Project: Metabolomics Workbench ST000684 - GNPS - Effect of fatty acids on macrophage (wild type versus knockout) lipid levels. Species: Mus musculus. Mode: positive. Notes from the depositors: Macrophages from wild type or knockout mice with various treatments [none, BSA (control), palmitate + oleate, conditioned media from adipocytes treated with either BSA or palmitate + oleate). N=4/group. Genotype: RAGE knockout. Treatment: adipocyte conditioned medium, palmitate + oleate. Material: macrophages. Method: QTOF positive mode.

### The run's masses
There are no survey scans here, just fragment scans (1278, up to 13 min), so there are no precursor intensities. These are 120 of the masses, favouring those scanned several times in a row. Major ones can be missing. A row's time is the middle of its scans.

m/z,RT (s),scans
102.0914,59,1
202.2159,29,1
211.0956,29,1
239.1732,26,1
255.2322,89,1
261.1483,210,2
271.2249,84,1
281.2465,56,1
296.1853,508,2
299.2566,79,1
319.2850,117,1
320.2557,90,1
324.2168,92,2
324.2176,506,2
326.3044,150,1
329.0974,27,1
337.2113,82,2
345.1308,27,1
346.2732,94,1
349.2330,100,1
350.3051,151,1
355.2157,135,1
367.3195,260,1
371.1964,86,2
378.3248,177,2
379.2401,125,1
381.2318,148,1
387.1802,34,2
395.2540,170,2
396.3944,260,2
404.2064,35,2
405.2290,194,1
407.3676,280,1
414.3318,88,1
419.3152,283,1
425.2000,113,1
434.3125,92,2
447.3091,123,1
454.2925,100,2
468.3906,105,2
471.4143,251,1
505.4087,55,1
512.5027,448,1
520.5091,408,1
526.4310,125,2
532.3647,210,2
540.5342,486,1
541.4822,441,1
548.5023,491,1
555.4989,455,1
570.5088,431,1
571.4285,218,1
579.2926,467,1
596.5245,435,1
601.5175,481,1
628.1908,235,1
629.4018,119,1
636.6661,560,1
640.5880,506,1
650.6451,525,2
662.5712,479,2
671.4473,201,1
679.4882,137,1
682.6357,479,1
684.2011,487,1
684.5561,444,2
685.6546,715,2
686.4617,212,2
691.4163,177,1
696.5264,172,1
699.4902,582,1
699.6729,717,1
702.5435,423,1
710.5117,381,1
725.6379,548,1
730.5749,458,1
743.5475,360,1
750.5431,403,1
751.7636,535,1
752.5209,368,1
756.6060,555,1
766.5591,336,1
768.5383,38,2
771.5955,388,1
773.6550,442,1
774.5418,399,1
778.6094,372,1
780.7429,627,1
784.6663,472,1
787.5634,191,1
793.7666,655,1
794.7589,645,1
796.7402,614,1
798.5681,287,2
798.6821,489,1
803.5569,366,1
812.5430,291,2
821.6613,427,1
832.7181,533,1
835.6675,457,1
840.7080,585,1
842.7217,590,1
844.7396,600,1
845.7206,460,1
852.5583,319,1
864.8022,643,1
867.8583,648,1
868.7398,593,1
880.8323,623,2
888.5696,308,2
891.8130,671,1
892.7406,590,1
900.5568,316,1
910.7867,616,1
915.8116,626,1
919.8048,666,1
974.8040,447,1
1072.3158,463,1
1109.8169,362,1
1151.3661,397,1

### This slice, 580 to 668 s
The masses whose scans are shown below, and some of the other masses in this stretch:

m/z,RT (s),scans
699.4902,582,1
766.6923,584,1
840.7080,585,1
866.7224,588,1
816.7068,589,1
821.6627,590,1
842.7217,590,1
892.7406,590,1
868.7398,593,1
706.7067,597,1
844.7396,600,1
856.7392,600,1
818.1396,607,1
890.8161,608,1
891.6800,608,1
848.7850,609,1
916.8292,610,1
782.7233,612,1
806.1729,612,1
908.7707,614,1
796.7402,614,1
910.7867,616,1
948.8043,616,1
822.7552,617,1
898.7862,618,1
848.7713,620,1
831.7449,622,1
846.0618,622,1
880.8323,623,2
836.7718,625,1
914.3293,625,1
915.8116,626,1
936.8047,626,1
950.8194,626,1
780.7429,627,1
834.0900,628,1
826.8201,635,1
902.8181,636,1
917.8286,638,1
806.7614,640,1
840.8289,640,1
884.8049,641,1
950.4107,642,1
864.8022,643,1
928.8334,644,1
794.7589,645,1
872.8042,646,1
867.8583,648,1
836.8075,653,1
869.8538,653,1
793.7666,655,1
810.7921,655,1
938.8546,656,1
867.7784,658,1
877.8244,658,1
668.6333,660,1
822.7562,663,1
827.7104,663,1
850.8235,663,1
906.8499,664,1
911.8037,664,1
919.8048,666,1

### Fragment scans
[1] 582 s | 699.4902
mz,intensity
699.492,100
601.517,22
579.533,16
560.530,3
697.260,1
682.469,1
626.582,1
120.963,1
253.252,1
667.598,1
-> Ion C37H73NaO8P+, likely [M+Na]+ of C37H73O8P; structure open. Class: Glycerophospholipids.
Peaks: 699.492: C37H73NaO8P+ (precursor); 601.517: C37H70NaO4+ (loss of H3PO4); 579.533: C35H72NaO4+

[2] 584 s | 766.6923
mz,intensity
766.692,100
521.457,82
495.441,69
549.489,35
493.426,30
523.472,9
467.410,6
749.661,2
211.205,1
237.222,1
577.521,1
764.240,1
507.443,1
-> [M+NH4]+ of TG 44:1, C47H88O6 (rule-based lipid annotation). Sum composition; the individual chains are not resolved.
Peaks: 766.692: C47H92NO6+ (precursor); 549.489: C35H65O4+; 523.472: C33H63O4+; 521.457: C33H61O4+; 495.441: C31H59O4+; 493.426: C31H57O4+; 467.410: C29H55O4+

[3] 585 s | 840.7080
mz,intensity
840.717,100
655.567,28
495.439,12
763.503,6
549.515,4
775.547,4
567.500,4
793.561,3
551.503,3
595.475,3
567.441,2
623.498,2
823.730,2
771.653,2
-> Level 3: TG 50:6 | C53H90O6 | [M+NH4]+. Only the total of carbons and double bonds is known.
Peaks: 840.717: C53H94NO6+ (precursor); 655.567: C43H75O4+; 567.500: C35H67O5+; 567.441: C37H59O4+; 551.503: C35H67O4+; 495.439: C31H59O4+

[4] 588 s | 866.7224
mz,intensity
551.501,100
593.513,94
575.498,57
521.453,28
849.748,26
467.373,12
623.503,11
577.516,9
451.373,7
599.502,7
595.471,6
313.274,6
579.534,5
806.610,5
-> Lipid: TG 52:7 (C55H92O6, [M+NH4]+).
Peaks: 623.503: C41H67O4+; 599.502: C39H67O4+; 595.471: C39H63O4+; 593.513: C37H69O5+; 579.534: C37H71O4+; 577.516: C37H69O4+; 551.501: C35H67O4+; 467.373: C28H51O5+; 313.274: C19H37O3+

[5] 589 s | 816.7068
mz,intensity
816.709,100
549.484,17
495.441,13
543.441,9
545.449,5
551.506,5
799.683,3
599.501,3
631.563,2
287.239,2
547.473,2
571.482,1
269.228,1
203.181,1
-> Ion formula C51H94NO6+; adduct and structure open. Class: Glycerolipids.
Peaks: 816.709: C51H94NO6+ (precursor); 799.683: C51H91O6+ (loss of NH3); 631.563: C41H75O4+; 599.501: C39H67O4+; 551.506: C38H65NO+•; 547.473: C35H63O4+; 543.441: C35H59O4+; 495.441: C31H59O4+

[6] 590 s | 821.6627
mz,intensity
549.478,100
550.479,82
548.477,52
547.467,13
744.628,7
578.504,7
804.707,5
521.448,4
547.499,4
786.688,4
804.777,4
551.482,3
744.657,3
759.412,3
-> Tentative composition C51H90NaO6+.

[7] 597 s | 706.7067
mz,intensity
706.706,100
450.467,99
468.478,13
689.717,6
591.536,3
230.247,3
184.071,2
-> Ion formula C46H92NO3+; adduct and structure open. Class: Fatty Acyls.
Peaks: 706.706: C46H92NO3+ (precursor); 468.478: C30H62NO2+; 450.467: C30H60NO+

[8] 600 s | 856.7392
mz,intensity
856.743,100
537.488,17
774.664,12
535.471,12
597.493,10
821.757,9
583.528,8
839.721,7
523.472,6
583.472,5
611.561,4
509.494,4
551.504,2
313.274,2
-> Ion formula C54H98NO6+; adduct and structure open. Class: Glycerolipids.
Peaks: 856.743: C54H98NO6+ (precursor); 774.664: C48H88NO6+ (loss of C6H10); 611.561: C38H75O5+; 583.528: C36H71O5+; 583.472: C38H63O4+; 551.504: C35H67O4+; 537.488: C34H65O4+; 535.471: C34H63O4+; 523.472: C33H63O4+; 509.494: C33H65O3+; 313.274: C19H37O3+

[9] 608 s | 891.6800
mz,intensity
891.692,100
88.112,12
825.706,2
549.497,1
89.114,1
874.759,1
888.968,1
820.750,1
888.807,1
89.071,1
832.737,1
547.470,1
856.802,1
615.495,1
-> Tentative composition C55H96KO6+. Another ion of the same compound would help confirm this.

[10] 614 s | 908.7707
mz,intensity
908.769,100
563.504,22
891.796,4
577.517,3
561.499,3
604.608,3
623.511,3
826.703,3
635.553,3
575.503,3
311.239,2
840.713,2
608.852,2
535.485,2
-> Ion C58H102NO6+, likely [M+NH4]+ of C58H98O6; structure open. Class: Glycerolipids.
Peaks: 908.769: C58H102NO6+ (precursor); 623.511: C37H69NO6+•; 577.517: C37H69O4+; 575.503: C37H67O4+; 563.504: C36H67O4+; 535.485: C38H63O+

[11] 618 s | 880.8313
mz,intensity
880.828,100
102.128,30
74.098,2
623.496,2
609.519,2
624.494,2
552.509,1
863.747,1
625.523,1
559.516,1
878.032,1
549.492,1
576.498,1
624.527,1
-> Tentative composition C55H110NO6+. A better scan would help confirm this.

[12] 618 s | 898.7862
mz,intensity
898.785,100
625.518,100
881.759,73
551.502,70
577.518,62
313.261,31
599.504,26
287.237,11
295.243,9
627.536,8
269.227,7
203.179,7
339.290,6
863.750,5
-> Ion formula C57H104NO6+; adduct and structure open. Class: Glycerolipids.
Peaks: 898.785: C57H104NO6+ (precursor); 881.759: C57H101O6+ (loss of NH3); 863.750: C57H99O5+ (loss of H2O + NH3); 627.536: C41H71O4+; 625.518: C41H69O4+; 599.504: C39H67O4+; 577.518: C37H69O4+; 551.502: C35H67O4+; 339.290: C21H39O3+; 295.243: C22H31+; 287.237: C20H31O+; 269.227: C20H29+; 203.179: C15H23+

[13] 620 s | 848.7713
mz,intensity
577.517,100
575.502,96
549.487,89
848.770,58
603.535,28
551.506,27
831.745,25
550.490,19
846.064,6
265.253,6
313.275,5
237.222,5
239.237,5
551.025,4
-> Level 3: TG 50:2 | C53H98O6 | [M+NH4]+.
Peaks: 848.770: C53H102NO6+ (precursor); 831.745: C53H99O6+ (loss of NH3); 603.535: C39H71O4+; 577.517: C37H69O4+; 575.502: C37H67O4+; 549.487: C35H65O4+; 313.275: C19H37O3+; 265.253: C18H33O+; 239.237: C16H31O+; 237.222: C16H29O+

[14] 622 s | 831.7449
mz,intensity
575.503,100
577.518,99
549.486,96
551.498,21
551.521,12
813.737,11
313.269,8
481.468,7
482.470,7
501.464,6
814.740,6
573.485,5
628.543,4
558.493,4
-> Elutes with scan 13, and together they fit one molecule, C53H98O6, as [M+NH4]+ there and [M+H]+ here. The ion is then C53H99O6+.
Peaks: 577.518: C37H69O4+; 575.503: C37H67O4+; 573.485: C37H65O4+; 549.486: C35H65O4+; 501.464: C34H61O2+

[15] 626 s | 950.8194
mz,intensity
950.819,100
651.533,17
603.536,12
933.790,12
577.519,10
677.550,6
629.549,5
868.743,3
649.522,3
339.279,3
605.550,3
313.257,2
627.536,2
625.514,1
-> Ion formula C61H108NO6+; adduct and structure open. Class: Glycerolipids.
Peaks: 950.819: C61H108NO6+ (precursor); 933.790: C61H105O6+ (loss of NH3); 868.743: C55H98NO6+ (loss of C6H10); 677.550: C45H73O4+; 651.533: C43H71O4+; 629.549: C41H73O4+; 627.536: C41H71O4+; 605.550: C39H73O4+; 577.519: C37H69O4+

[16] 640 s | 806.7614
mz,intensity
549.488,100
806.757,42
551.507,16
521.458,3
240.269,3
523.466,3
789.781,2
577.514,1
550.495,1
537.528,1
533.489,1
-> Tentative composition C51H100NO5+.
Peaks: 806.757: C51H100NO5+ (precursor); 549.488: C35H65O4+

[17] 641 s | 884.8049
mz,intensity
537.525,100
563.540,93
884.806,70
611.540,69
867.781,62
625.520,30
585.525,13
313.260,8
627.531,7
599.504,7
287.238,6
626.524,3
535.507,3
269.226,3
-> Ion C57H106NO5+, likely [M+NH4]+ of C57H102O5; structure open. Class: Glycerolipids.
Peaks: 884.806: C57H106NO5+ (precursor); 867.781: C57H103O5+ (loss of NH3); 627.531: C41H71O4+; 611.540: C41H71O3+; 599.504: C39H67O4+; 585.525: C39H69O3+; 563.540: C37H71O3+; 537.525: C35H69O3+; 287.238: C20H31O+

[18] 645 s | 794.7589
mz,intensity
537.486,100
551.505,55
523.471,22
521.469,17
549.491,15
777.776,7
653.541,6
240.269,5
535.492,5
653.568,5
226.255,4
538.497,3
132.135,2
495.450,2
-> Tentative composition C50H100NO5+.
Peaks: 551.505: C35H67O4+; 537.486: C34H65O4+; 523.471: C33H63O4+; 240.269: C16H34N+

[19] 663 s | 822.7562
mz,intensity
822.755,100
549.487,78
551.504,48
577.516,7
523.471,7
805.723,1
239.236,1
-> triacylglycerol; TG 48:1; C51H96O6; [M+NH4]+. Sum composition; the individual chains are not resolved.
Peaks: 822.755: C51H100NO6+ (precursor); 577.516: C37H69O4+; 551.504: C35H67O4+; 549.487: C35H65O4+; 523.471: C33H63O4+

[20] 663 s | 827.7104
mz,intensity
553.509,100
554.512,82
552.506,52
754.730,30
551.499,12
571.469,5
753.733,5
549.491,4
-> Comes out with scan 19, and the two masses fit one molecule, C51H96O6, as [M+NH4]+ there and [M+Na]+ here. That would make the ion C51H96NaO6+.

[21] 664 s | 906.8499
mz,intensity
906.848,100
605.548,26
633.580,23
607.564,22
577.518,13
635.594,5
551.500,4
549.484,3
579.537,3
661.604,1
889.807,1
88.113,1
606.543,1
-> Lipid: TG 54:1 (C57H108O6, [M+NH4]+). Only the total of carbons and double bonds is known.
Peaks: 906.848: C57H112NO6+ (precursor); 635.594: C41H79O4+; 633.580: C41H77O4+; 607.564: C39H75O4+; 605.548: C39H73O4+; 579.537: C37H71O4+; 577.518: C37H69O4+; 549.484: C35H65O4+

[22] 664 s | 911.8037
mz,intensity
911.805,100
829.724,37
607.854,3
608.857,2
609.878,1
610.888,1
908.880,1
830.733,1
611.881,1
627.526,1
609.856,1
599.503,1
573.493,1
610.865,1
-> Elutes with scan 21, and the two masses fit one molecule, C57H108O6, as [M+NH4]+ there and [M+Na]+ here. So this ion is probably C57H108NaO6+.

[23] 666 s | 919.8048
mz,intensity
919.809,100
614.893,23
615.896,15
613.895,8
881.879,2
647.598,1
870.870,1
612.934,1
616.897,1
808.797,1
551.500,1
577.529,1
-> Ion formula C59H108NaO5+; adduct and structure open. Another ion of the same compound would help confirm this.

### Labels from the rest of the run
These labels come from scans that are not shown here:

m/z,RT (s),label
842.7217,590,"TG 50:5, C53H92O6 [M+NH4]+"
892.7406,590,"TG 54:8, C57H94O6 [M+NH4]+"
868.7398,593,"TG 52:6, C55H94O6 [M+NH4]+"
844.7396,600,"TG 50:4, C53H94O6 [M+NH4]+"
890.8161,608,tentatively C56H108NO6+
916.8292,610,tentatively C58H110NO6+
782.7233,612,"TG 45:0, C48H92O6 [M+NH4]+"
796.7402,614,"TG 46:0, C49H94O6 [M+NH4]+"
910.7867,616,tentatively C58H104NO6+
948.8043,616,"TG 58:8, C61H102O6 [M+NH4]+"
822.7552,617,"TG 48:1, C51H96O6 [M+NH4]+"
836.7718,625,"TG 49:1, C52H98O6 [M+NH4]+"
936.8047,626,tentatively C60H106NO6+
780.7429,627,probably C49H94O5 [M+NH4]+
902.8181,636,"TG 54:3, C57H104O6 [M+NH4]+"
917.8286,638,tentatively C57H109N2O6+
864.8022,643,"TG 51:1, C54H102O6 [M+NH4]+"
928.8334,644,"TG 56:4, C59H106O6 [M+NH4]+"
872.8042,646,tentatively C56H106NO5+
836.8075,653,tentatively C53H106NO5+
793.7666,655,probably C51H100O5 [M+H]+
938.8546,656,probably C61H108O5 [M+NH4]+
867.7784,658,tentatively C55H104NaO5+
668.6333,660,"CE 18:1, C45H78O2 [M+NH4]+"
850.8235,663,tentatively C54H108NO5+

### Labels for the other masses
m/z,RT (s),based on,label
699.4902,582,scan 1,probably C37H73O8P [M+Na]+
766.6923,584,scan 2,"TG 44:1, C47H88O6 [M+NH4]+"
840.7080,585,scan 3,"TG 50:6, C53H90O6 [M+NH4]+"
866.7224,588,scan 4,"TG 52:7, C55H92O6 [M+NH4]+"
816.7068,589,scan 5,C51H94NO6+
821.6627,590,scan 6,tentatively C51H90NaO6+
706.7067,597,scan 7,C46H92NO3+
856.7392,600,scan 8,C54H98NO6+
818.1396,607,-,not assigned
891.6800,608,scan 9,tentatively C55H96KO6+
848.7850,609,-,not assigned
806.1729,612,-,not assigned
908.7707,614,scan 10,probably C58H98O6 [M+NH4]+
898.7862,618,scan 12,C57H104NO6+
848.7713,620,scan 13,"TG 50:2, C53H98O6 [M+NH4]+"
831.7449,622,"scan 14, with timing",probably [M+H]+ of the molecule that gives 848.7713 (TG 50:2)
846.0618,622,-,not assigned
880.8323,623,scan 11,tentatively C55H110NO6+
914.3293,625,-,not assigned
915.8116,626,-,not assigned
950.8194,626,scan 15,C61H108NO6+
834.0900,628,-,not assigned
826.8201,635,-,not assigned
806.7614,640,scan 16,tentatively C51H100NO5+
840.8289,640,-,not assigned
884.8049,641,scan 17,probably C57H102O5 [M+NH4]+
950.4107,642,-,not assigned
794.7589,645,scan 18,tentatively C50H100NO5+
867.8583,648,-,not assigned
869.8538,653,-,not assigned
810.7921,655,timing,probably [M+NH4]+ of the molecule that gives 793.7666 (C51H100O5)
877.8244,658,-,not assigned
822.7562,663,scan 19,"TG 48:1, C51H96O6 [M+NH4]+"
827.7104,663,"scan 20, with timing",probably [M+Na]+ of the molecule that gives 822.7562 (TG 48:1)
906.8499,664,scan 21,"TG 54:1, C57H108O6 [M+NH4]+"
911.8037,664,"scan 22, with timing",probably [M+Na]+ of the molecule that gives 906.8499 (TG 54:1)
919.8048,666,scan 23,probably C59H108NaO5+

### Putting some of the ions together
- At 620 s, 2 masses probably come from one molecule, TG 50:2 (C53H98O6): 848.7713 [M+NH4]+ and 831.7449 [M+H]+.
- At 655 s, 2 masses probably come from one molecule, C51H100O5: 793.7666 [M+H]+ and 810.7921 [M+NH4]+.
- At 663 s, 2 masses probably come from one molecule, TG 48:1 (C51H96O6): 822.7562 [M+NH4]+ and 827.7104 [M+Na]+.
- At 664 s, 2 masses probably come from one molecule, TG 54:1 (C57H108O6): 906.8499 [M+NH4]+ and 911.8037 [M+Na]+.